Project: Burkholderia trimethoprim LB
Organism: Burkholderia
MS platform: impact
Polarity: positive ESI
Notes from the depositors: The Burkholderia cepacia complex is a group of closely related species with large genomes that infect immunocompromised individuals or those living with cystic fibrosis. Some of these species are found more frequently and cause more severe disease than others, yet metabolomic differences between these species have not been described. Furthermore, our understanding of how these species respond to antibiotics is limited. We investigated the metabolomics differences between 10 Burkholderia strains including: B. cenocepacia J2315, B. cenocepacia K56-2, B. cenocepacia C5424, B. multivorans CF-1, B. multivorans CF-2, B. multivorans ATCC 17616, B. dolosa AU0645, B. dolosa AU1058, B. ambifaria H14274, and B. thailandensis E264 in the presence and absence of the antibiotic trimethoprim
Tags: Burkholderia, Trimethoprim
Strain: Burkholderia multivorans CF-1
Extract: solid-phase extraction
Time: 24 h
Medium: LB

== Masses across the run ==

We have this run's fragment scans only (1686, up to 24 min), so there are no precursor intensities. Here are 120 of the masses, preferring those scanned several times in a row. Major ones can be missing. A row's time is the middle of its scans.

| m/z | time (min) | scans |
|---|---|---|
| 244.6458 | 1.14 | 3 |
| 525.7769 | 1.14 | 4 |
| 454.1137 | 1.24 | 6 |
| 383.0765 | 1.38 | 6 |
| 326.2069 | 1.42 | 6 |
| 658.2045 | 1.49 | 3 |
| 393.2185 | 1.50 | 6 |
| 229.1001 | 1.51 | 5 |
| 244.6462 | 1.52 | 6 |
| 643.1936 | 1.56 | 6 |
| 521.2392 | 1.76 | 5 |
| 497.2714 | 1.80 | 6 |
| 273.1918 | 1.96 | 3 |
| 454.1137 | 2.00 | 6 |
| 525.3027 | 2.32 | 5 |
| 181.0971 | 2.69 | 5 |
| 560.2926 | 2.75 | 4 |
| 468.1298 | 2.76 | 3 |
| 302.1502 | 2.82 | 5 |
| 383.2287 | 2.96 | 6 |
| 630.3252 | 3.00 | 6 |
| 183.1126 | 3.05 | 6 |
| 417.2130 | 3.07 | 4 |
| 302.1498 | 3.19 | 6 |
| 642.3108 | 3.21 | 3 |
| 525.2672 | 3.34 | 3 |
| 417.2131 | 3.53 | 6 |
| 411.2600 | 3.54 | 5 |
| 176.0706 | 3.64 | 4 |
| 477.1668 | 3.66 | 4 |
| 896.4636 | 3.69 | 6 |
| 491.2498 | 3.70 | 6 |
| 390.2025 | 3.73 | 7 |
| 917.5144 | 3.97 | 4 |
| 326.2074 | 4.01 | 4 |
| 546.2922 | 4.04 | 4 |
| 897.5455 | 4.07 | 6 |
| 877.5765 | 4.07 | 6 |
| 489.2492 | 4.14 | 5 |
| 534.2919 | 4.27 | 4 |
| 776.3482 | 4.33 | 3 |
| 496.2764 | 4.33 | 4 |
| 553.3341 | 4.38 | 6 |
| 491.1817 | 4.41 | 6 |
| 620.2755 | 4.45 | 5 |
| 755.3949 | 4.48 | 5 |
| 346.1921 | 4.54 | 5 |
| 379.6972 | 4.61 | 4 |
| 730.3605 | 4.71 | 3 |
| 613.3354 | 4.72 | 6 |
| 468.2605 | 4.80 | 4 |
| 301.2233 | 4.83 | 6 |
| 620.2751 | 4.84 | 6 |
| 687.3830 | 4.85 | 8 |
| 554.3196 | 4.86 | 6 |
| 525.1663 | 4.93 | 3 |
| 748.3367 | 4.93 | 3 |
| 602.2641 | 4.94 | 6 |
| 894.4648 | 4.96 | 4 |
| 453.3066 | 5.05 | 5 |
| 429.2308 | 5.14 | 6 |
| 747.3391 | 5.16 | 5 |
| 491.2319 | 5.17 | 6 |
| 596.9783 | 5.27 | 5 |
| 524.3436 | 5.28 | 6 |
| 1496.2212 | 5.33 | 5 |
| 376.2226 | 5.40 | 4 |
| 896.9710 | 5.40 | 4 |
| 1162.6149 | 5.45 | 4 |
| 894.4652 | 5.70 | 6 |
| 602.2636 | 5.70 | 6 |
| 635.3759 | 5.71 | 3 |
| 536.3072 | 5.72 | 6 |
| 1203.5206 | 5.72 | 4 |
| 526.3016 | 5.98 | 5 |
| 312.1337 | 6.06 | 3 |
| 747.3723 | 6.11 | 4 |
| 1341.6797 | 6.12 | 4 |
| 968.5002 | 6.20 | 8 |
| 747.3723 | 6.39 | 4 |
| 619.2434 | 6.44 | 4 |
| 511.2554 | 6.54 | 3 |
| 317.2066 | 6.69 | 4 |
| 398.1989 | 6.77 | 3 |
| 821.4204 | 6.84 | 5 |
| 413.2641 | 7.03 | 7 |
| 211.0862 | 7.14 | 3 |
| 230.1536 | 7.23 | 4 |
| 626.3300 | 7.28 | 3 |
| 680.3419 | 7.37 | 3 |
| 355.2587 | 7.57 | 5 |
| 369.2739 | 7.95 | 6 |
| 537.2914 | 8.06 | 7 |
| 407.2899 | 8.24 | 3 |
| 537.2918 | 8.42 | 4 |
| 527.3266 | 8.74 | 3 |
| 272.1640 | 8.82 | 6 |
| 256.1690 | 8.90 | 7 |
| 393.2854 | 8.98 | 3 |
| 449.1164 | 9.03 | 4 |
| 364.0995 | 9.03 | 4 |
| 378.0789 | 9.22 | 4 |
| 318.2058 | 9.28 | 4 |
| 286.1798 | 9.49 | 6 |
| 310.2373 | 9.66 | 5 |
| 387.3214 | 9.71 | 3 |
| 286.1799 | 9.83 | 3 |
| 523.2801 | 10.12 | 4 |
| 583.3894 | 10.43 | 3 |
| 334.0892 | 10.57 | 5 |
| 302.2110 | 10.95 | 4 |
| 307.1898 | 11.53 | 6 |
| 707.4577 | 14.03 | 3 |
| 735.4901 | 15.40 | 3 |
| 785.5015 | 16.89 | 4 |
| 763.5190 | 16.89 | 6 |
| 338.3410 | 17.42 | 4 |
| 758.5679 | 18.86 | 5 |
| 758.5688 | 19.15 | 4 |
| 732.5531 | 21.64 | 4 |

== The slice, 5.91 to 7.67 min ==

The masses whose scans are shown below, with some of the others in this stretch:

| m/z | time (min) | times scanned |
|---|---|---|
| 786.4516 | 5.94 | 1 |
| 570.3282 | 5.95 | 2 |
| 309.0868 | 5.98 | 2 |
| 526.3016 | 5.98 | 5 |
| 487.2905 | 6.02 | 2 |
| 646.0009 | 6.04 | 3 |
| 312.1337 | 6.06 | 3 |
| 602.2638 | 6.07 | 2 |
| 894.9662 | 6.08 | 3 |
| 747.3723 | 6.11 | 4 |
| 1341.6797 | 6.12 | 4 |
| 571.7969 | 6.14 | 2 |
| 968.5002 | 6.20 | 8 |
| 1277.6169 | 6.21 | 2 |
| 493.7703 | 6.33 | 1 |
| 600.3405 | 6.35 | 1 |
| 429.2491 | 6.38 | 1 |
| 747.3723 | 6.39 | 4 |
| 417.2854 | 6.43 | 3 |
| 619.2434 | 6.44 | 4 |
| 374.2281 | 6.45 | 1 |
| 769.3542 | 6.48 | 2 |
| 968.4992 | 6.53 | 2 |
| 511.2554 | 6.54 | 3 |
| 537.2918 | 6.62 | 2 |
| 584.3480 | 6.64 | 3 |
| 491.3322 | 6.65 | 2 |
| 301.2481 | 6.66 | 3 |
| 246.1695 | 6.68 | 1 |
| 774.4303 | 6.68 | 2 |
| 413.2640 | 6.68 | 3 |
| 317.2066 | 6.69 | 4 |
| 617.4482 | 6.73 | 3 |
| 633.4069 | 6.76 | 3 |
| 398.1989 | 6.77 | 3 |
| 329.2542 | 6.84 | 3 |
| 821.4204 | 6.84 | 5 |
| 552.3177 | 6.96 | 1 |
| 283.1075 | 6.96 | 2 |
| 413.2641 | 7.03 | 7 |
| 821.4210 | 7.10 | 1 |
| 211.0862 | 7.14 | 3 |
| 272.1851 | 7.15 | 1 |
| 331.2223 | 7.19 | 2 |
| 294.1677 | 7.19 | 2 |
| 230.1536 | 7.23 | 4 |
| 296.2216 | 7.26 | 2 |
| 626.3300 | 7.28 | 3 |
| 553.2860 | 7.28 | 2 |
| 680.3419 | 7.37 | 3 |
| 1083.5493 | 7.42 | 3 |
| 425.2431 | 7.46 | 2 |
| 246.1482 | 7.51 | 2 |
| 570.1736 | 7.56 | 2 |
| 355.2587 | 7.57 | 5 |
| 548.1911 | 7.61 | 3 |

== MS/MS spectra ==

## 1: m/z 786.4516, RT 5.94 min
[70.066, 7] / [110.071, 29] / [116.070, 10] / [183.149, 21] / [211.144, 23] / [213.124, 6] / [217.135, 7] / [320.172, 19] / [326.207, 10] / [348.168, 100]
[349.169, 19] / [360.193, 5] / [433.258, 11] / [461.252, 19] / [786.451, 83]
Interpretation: Ion C38H60N9O9+, likely [M+H]+ of C38H59N9O9; structure open. Confidence 0.85. Likely class: Polypeptides.
Fragment ions: 786.451 C38H60N9O9+ precursor | 433.258 C25H37O6+ | 326.207 C16H28N3O4+ | 320.172 C15H22N5O3+ | 211.144 C11H19N2O2+ | 183.149 C10H19N2O+ | 116.070 C5H10NO2+ | 110.071 C5H8N3+ | 70.066 C4H8N+

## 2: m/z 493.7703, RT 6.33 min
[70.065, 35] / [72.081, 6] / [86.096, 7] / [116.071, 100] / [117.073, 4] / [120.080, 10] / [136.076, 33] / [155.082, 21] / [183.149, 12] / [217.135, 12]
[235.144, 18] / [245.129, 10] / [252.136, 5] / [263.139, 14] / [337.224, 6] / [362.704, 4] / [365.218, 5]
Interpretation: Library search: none. No confident formula. Fragments with one fitting formula: 155.082 C7H11N2O2+, 136.076 C8H10NO+, 120.080 C8H10N+, 116.071 C5H10NO2+, 86.096 C5H12N+, 70.065 C4H8N+.

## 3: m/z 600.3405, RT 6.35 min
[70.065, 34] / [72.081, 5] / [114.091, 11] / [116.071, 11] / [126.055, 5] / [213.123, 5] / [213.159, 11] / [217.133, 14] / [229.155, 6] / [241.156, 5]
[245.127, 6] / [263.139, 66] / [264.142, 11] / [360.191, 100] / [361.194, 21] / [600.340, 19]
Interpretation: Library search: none. No confident formula. Fragments with one fitting formula: 126.055 C6H8NO2+, 116.071 C5H10NO2+, 114.091 C6H12NO+, 72.081 C4H10N+, 70.065 C4H8N+.

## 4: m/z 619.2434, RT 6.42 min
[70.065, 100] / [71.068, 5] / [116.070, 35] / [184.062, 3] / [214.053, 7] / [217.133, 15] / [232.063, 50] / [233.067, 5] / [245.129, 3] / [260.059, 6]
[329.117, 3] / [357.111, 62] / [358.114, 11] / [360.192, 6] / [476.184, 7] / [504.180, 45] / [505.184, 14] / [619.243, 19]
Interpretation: Ion C29H39N4O9S+, likely [M+H]+ of C29H38N4O9S; structure open. Confidence 0.98. Likely class: Carboxylic acids and derivatives.
Fragment ions: 619.243 C29H39N4O9S+ precursor | 504.180 C24H30N3O7S+ | 476.184 C23H30N3O6S+ | 360.192 C19H26N3O4+ | 357.111 C15H21N2O6S+ | 260.059 C10H14NO5S+ | 232.063 C9H14NO4S+ | 217.133 C13H17N2O+ | 214.053 C9H12NO3S+ | 116.070 C5H10NO2+ | 70.065 C4H8N+

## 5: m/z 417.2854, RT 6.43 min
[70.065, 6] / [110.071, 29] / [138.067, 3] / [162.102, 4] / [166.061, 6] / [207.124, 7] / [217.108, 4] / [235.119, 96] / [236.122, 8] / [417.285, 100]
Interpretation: The ion is C23H37N4O3+. Confidence 0.95.
Fragment ions: 417.285 C23H37N4O3+ precursor | 235.119 C11H15N4O2+ | 207.124 C10H15N4O+ | 166.061 C7H8N3O2+ | 162.102 C9H12N3+ | 110.071 C5H8N3+ | 70.065 C4H8N+
Structure candidates for C23H38N4O4 [M+H-H2O]+, most likely first: 0.23 CCCCCCCCCCCC(=O)NC(Cc1cnc[nH]1)C(=O)N1CCCC1C(=O)O (in silico) | 0.77 something else

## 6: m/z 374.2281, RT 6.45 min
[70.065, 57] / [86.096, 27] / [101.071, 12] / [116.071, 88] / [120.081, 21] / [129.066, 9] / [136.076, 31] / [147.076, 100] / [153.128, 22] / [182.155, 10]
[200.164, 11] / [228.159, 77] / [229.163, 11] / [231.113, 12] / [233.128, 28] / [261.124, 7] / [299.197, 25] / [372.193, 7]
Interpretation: Ion C17H32N3O6+, likely [M+H]+ of C17H31N3O6; structure open. Confidence 0.96.
Fragment ions: 299.197 C15H27N2O4+ (loss of C2H5NO2) | 261.124 C14H17N2O3+ | 228.159 C12H22NO3+ | 200.164 C11H22NO2+ | 182.155 C11H20NO+ | 153.128 C10H17O+ | 147.076 C5H11N2O3+ | 136.076 C8H10NO+ | 129.066 C5H9N2O2+ | 120.081 C8H10N+ | 116.071 C5H10NO2+ | 101.071 C4H9N2O+ | 86.096 C5H12N+ | 70.065 C4H8N+
Structure candidates for C17H31N3O6 [M+H]+, most likely first: 0.18 CCCCCCCC(O)CC(=O)NCC(=O)NC(C)C(=O)NCC(=O)O (in silico) | 0.82 something else

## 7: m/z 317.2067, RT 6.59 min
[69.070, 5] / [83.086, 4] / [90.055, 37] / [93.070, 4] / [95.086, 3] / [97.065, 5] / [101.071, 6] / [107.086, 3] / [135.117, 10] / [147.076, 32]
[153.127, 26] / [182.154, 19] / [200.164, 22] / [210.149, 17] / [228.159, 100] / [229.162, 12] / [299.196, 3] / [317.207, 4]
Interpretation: Ion C15H29N2O5+, likely [M+H]+ of C15H28N2O5; structure open. Confidence 1.00. Likely class: Carboxylic acids and derivatives.
Fragment ions: 317.207 C15H29N2O5+ precursor | 228.159 C12H22NO3+ (loss of C3H7NO2) | 210.149 C12H20NO2+ | 200.164 C11H22NO2+ | 182.154 C11H20NO+ | 153.127 C10H17O+ | 147.076 C5H11N2O3+ | 135.117 C10H15+ | 101.071 C4H9N2O+ | 97.065 C6H9O+ | 93.070 C7H9+ | 90.055 C3H8NO2+ | 83.086 C6H11+ | 69.070 C5H9+
Structure candidates for C15H28N2O5 [M+H]+, most likely first: 0.21 CCCCCCCC(O)CC(=O)NCC(=O)NC(C)C(=O)O (in silico) | 0.79 something else

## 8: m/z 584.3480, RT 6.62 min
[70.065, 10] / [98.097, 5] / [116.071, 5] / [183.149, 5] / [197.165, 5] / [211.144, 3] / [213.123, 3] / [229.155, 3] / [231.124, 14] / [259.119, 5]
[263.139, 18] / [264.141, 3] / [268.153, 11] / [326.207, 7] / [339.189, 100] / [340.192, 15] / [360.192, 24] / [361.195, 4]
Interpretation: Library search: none. No confident formula. Fragments with one fitting formula: 116.071 C5H10NO2+, 70.065 C4H8N+.

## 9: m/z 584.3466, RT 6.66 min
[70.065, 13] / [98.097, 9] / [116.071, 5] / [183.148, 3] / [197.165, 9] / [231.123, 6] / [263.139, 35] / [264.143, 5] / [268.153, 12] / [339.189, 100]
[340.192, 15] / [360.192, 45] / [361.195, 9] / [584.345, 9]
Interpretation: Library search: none. No confident formula. Fragments with one fitting formula: 98.097 C6H12N+, 70.065 C4H8N+.

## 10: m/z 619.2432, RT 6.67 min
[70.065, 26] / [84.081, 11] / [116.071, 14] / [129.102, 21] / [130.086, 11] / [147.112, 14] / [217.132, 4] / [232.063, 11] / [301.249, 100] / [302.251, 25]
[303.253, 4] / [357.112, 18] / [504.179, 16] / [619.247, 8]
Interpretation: Ion C29H39N4O9S+, likely [M+H]+ of C29H38N4O9S; structure open. This scan alone may not settle the call. Confidence 0.78.
Fragment ions: 619.247 C29H39N4O9S+ precursor | 504.179 C24H30N3O7S+ | 357.112 C15H21N2O6S+ | 232.063 C9H14NO4S+ | 147.112 C6H15N2O2+ | 130.086 C6H12NO2+ | 129.102 C6H13N2O+ | 116.071 C5H10NO2+ | 84.081 C5H10N+ | 70.065 C4H8N+

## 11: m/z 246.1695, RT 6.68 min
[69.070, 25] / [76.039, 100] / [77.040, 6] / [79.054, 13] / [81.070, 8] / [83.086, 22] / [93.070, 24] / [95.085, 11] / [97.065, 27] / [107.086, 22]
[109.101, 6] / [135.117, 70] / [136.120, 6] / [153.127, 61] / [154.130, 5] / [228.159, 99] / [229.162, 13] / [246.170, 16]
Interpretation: 3-hydroxydecanoyl glycine, C12H23NO4, [M+H]+, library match (level 2). SMILES C(O)(CCCCCCC)CC(=O)NCC(=O)O.
Fragment ions: 246.170 C12H24NO4+ precursor | 228.159 C12H22NO3+ (loss of H2O) | 153.127 C10H17O+ (loss of C2H7NO3) | 135.117 C10H15+ | 109.101 C8H13+ | 107.086 C8H11+ | 97.065 C6H9O+ | 95.085 C7H11+ | 93.070 C7H9+ | 83.086 C6H11+ | 81.070 C6H9+ | 79.054 C6H7+ | 76.039 C2H6NO2+ | 69.070 C5H9+

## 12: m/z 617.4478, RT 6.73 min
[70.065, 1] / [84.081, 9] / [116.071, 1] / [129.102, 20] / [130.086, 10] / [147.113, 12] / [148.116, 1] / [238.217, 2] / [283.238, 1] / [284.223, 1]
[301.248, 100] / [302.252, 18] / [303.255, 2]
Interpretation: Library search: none. No confident formula. Fragments with one fitting formula: 147.113 C6H15N2O2+, 130.086 C6H12NO2+, 129.102 C6H13N2O+, 84.081 C5H10N+.

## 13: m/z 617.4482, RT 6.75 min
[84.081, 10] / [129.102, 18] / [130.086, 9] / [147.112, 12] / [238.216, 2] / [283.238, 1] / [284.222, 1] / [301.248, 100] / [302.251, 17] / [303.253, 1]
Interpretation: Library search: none. No confident formula. Fragments with one fitting formula: 147.112 C6H15N2O2+, 130.086 C6H12NO2+, 129.102 C6H13N2O+, 84.081 C5H10N+.

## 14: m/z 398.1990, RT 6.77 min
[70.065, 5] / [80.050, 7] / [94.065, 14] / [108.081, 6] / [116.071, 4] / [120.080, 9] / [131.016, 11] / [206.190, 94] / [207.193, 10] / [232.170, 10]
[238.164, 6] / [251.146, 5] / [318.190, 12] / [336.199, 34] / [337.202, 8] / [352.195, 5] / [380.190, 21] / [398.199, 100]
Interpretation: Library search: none. Ranked ion formulas (unconfirmed): C20H32NO5S+ 0.90. If C20H32NO5S+: fragment formulas: 380.190 C20H30NO4S+, 352.195 C19H30NO3S+, 336.199 C19H30NO2S+, 251.146 C15H23OS+, 238.164 C10H24NO5+, 232.170 C15H22NO+, 206.190 C14H24N+, 131.016 C5H7O2S+, 120.080 C8H10N+, 108.081 C7H10N+, 94.065 C6H8N+, 80.050 C5H6N+, 70.065 C4H8N+. Precursor loses H2O to 380.190.

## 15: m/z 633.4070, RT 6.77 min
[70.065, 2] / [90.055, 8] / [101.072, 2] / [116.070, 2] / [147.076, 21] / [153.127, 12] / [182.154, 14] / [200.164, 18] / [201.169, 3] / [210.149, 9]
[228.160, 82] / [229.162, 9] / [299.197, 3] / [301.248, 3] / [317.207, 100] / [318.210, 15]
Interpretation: Elutes with scan 7, and together they fit one molecule, C15H28N2O5, as [M+H]+ there and [2M+H]+ here. That would make the ion C30H57N4O10+.
Fragment ions: 317.207 C15H29N2O5+ | 228.160 C12H22NO3+ | 210.149 C12H20NO2+ | 200.164 C11H22NO2+ | 182.154 C11H20NO+ | 153.127 C10H17O+ | 147.076 C5H11N2O3+ | 90.055 C3H8NO2+

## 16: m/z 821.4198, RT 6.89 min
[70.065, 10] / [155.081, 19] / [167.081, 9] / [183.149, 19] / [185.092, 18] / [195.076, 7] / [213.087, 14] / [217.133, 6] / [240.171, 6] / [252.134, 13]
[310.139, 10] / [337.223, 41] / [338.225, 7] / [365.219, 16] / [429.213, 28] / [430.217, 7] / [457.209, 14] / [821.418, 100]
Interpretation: Ion C41H57N8O10+, likely [M+H]+ of C41H56N8O10; structure open. Confidence 0.91. Likely class: Carboxylic acids and derivatives.
Fragment ions: 821.418 C41H57N8O10+ precursor | 337.223 C17H29N4O3+ | 310.139 C14H20N3O5+ | 252.134 C12H18N3O3+ | 240.171 C12H22N3O2+ | 217.133 C13H17N2O+ | 213.087 C9H13N2O4+ | 195.076 C9H11N2O3+ | 185.092 C8H13N2O3+ | 183.149 C10H19N2O+ | 167.081 C8H11N2O2+ | 155.081 C7H11N2O2+ | 70.065 C4H8N+

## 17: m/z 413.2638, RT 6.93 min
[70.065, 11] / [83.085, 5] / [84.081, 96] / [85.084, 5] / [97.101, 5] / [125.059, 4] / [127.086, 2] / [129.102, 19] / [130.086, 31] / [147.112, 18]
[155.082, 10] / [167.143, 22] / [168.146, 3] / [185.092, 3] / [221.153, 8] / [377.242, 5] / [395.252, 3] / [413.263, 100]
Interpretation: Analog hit: FA 12:1 amide of lysine | [M+H]+ | delta +86.0004 | +C3H2O3. (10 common, 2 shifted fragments) Formula C21H36N2O6, [M+H]+. The link is tentative.
Fragment ions: 413.263 C21H37N2O6+ precursor | 377.242 C21H33N2O4+ (loss of 2 H2O) | 147.112 C6H15N2O2+ | 130.086 C6H12NO2+ | 129.102 C6H13N2O+ | 97.101 C7H13+ | 84.081 C5H10N+ | 83.085 C6H11+

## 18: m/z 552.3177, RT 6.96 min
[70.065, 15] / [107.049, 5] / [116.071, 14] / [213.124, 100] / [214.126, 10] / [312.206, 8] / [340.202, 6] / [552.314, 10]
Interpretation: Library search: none. No confident formula. Fragments with one fitting formula: 116.071 C5H10NO2+, 70.065 C4H8N+.

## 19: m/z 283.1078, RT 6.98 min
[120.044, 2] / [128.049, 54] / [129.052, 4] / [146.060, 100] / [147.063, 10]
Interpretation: Ion C16H15N2O3+, likely [M+H]+ of C16H14N2O3; structure open. Confidence 0.87.
Fragment ions: 146.060 C9H8NO+ | 128.049 C9H6N+

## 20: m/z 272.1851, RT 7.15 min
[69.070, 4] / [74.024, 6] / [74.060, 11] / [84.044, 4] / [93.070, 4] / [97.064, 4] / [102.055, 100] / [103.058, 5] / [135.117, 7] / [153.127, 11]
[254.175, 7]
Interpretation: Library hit: 3-hydroxy-C10-homoserine lactone; C14H25NO4; [M+H]+; CCCCCCCC(O)CC(=O)NC1CCOC1=O. Compound class: Carboxylic acids and derivatives.
Fragment ions: 254.175 C14H24NO3+ (loss of H2O) | 153.127 C10H17O+ | 135.117 C10H15+ | 102.055 C4H8NO2+ | 97.064 C6H9O+ | 93.070 C7H9+ | 84.044 C4H6NO+ | 74.060 C3H8NO+ | 74.024 C2H4NO2+ | 69.070 C5H9+

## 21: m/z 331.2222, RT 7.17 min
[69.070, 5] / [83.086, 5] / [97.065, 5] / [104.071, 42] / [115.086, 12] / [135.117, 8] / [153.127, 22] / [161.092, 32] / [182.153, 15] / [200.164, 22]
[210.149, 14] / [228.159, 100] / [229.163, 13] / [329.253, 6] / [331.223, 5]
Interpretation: Tentative composition C16H31N2O5+. Confidence 0.69.
Fragment ions: 331.223 C16H31N2O5+ precursor | 228.159 C12H22NO3+ | 210.149 C12H20NO2+ | 200.164 C11H22NO2+ | 182.153 C11H20NO+ | 161.092 C6H13N2O3+ | 153.127 C10H17O+ | 135.117 C10H15+ | 115.086 C5H11N2O+ | 104.071 C4H10NO2+ | 97.065 C6H9O+ | 83.086 C6H11+ | 69.070 C5H9+
Structure candidates for C16H30N2O5 [M+H]+, most likely first: 0.12 CCCCCCCC(O)CC(=O)NCC(=O)NC(CC)C(=O)O (in silico) | 0.88 something else

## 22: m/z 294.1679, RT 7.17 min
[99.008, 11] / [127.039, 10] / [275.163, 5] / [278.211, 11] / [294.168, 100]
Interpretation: Comes out with scan 20, and together they fit one molecule, C14H25NO4, as [M+H]+ there and [M+Na]+ here. That would make the ion C14H25NNaO4+.
Fragment ions: 294.168 C14H25NNaO4+ precursor | 127.039 C6H7O3+ | 99.008 C4H3O3+

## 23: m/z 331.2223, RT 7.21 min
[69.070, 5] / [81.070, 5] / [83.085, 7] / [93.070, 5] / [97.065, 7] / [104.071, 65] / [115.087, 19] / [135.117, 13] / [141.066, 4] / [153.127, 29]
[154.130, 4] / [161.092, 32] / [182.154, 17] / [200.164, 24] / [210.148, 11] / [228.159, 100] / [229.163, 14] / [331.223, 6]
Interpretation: Tentative composition C16H31N2O5+. Confidence 0.69.
Fragment ions: 331.223 C16H31N2O5+ precursor | 228.159 C12H22NO3+ | 210.148 C12H20NO2+ | 200.164 C11H22NO2+ | 182.154 C11H20NO+ | 161.092 C6H13N2O3+ | 153.127 C10H17O+ | 141.066 C6H9N2O2+ | 135.117 C10H15+ | 115.087 C5H11N2O+ | 104.071 C4H10NO2+ | 97.065 C6H9O+ | 93.070 C7H9+ | 83.085 C6H11+ | 81.070 C6H9+ | 69.070 C5H9+
Structure candidates for C16H30N2O5 [M+H]+, most likely first: 0.12 CCCCCCCC(O)CC(=O)NCC(=O)NC(CC)C(=O)O (in silico) | 0.88 something else

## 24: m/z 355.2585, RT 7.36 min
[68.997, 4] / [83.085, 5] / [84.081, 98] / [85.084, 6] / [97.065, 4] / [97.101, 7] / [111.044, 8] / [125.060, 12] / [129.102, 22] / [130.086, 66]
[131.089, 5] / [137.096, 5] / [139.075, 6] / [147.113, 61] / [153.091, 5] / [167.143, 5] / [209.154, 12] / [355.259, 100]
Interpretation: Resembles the [M+H]+ spectrum of FA 11:1 amide of lysine (m/z 313.2486); the precursor differs by +C2H2O. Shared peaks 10, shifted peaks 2. That gives C19H34N2O4 ([M+H]+). The link is tentative.
Fragment ions: 355.259 C19H35N2O4+ precursor | 147.113 C6H15N2O2+ | 137.096 C9H13O+ | 130.086 C6H12NO2+ | 129.102 C6H13N2O+ | 97.101 C7H13+ | 84.081 C5H10N+ | 83.085 C6H11+

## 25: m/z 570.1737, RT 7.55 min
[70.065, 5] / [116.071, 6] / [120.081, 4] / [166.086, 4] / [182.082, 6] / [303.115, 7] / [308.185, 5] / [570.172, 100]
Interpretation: Ion C23H37N3NaO6S3+, likely [M+Na]+ of C23H37N3O6S3; structure open. Confidence 0.90. Likely class: Peptidomimetics. This ion alone may not settle the call.
Fragment ions: 570.172 C23H37N3NaO6S3+ precursor | 308.185 C17H26NO4+ | 166.086 C9H12NO2+ | 120.081 C8H10N+ | 116.071 C5H10NO2+ | 70.065 C4H8N+

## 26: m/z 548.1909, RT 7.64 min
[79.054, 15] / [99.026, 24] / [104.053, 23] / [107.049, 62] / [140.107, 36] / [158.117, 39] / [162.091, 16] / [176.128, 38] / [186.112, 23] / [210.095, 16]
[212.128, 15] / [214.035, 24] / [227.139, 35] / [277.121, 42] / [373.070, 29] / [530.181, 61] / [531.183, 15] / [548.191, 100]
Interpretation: Appears at about the same time as scan 25, and together they fit one molecule, C23H37N3O6S3, as [M+Na]+ there and [M+H]+ here. So this ion is probably C23H38N3O6S3+.
Fragment ions: 548.191 C23H38N3O6S3+ precursor | 530.181 C23H36N3O5S3+ (loss of H2O) | 373.070 C15H21N2O3S3+ | 227.139 C11H19N2O3+ | 212.128 C11H18NO3+ | 210.095 C11H16NOS+ | 186.112 C9H16NO3+ | 176.128 C8H18NO3+ | 162.091 C10H12NO+ | 158.117 C8H16NO2+ | 140.107 C8H14NO+ | 107.049 C7H7O+ | 104.053 C4H10NS+ | 99.026 C5H7S+ | 79.054 C6H7+

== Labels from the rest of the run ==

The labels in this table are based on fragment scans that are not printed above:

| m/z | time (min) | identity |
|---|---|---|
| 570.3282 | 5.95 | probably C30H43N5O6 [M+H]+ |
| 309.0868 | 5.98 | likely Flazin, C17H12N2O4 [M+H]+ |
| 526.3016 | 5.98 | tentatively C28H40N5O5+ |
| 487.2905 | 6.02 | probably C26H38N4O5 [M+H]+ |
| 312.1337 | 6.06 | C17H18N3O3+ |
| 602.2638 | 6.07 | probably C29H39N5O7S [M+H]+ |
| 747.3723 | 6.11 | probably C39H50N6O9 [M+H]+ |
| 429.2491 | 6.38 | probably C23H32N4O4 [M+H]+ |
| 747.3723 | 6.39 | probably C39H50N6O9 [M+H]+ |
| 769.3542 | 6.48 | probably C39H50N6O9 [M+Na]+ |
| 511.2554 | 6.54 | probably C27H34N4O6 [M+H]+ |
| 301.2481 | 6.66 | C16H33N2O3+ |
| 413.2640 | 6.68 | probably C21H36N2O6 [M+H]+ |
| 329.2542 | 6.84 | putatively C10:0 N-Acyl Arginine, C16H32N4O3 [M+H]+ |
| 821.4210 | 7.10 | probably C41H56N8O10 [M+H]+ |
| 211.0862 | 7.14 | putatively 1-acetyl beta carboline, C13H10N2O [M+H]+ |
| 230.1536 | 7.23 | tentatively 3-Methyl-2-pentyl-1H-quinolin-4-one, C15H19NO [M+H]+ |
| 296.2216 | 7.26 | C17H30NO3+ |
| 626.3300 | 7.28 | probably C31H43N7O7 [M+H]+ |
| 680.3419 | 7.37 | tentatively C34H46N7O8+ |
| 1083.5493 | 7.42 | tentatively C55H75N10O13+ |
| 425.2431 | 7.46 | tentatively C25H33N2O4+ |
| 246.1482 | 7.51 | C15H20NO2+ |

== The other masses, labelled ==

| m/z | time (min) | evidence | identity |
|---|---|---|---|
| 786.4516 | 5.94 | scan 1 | probably C38H59N9O9 [M+H]+ |
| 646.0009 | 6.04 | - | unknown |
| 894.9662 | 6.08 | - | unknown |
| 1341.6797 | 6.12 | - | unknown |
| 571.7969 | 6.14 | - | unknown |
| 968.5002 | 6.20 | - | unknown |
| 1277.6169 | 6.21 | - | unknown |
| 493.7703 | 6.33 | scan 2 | unknown |
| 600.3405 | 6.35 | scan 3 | unknown |
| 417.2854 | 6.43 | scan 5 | C23H37N4O3+ |
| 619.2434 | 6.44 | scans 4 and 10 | probably C29H38N4O9S [M+H]+ |
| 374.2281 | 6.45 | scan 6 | probably C17H31N3O6 [M+H]+ |
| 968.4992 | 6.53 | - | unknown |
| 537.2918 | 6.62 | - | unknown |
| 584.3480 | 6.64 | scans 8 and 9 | unknown |
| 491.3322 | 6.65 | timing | probably [2M+H]+ of the molecule that gives 246.1695 (putatively 3-hydroxydecanoyl glycine) |
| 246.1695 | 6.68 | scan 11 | putatively 3-hydroxydecanoyl glycine, C12H23NO4 [M+H]+ |
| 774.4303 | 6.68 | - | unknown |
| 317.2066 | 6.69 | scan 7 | probably C15H28N2O5 [M+H]+ |
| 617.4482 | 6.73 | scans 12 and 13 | unknown |
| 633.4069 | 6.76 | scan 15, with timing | probably [2M+H]+ of the molecule that gives 317.2066 (C15H28N2O5) |
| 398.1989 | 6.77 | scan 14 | unknown |
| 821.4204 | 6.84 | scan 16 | probably C41H56N8O10 [M+H]+ |
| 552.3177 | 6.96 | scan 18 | unknown |
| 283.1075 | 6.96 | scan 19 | probably C16H14N2O3 [M+H]+ |
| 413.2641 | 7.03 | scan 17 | probably C21H36N2O6 [M+H]+ |
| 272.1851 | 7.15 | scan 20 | putatively 3-hydroxy-C10-homoserine lactone, C14H25NO4 [M+H]+ |
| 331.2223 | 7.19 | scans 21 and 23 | tentatively C16H31N2O5+ |
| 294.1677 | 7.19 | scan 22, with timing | probably [M+Na]+ of the molecule that gives 272.1851 (putatively 3-hydroxy-C10-homoserine lactone) |
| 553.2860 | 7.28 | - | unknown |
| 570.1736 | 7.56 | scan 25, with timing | probably [M+Na]+ of the molecule that gives 548.1911 (C23H37N3O6S3) |
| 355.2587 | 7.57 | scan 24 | probably C19H34N2O4 [M+H]+ |
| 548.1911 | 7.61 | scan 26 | probably C23H37N3O6S3 [M+H]+ |

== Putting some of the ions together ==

- At 6.68 min, 2 masses probably come from one molecule, putatively 3-hydroxydecanoyl glycine (C12H23NO4): 246.1695 [M+H]+ and 491.3322 [2M+H]+.
- At 6.69 min, 2 masses probably come from one molecule, C15H28N2O5: 317.2066 [M+H]+ and 633.4069 [2M+H]+.
- At 7.15 min, 2 masses probably come from one molecule, putatively 3-hydroxy-C10-homoserine lactone (C14H25NO4): 272.1851 [M+H]+ and 294.1677 [M+Na]+.
- At 7.61 min, 2 masses probably come from one molecule, C23H37N3O6S3: 548.1911 [M+H]+ and 570.1736 [M+Na]+.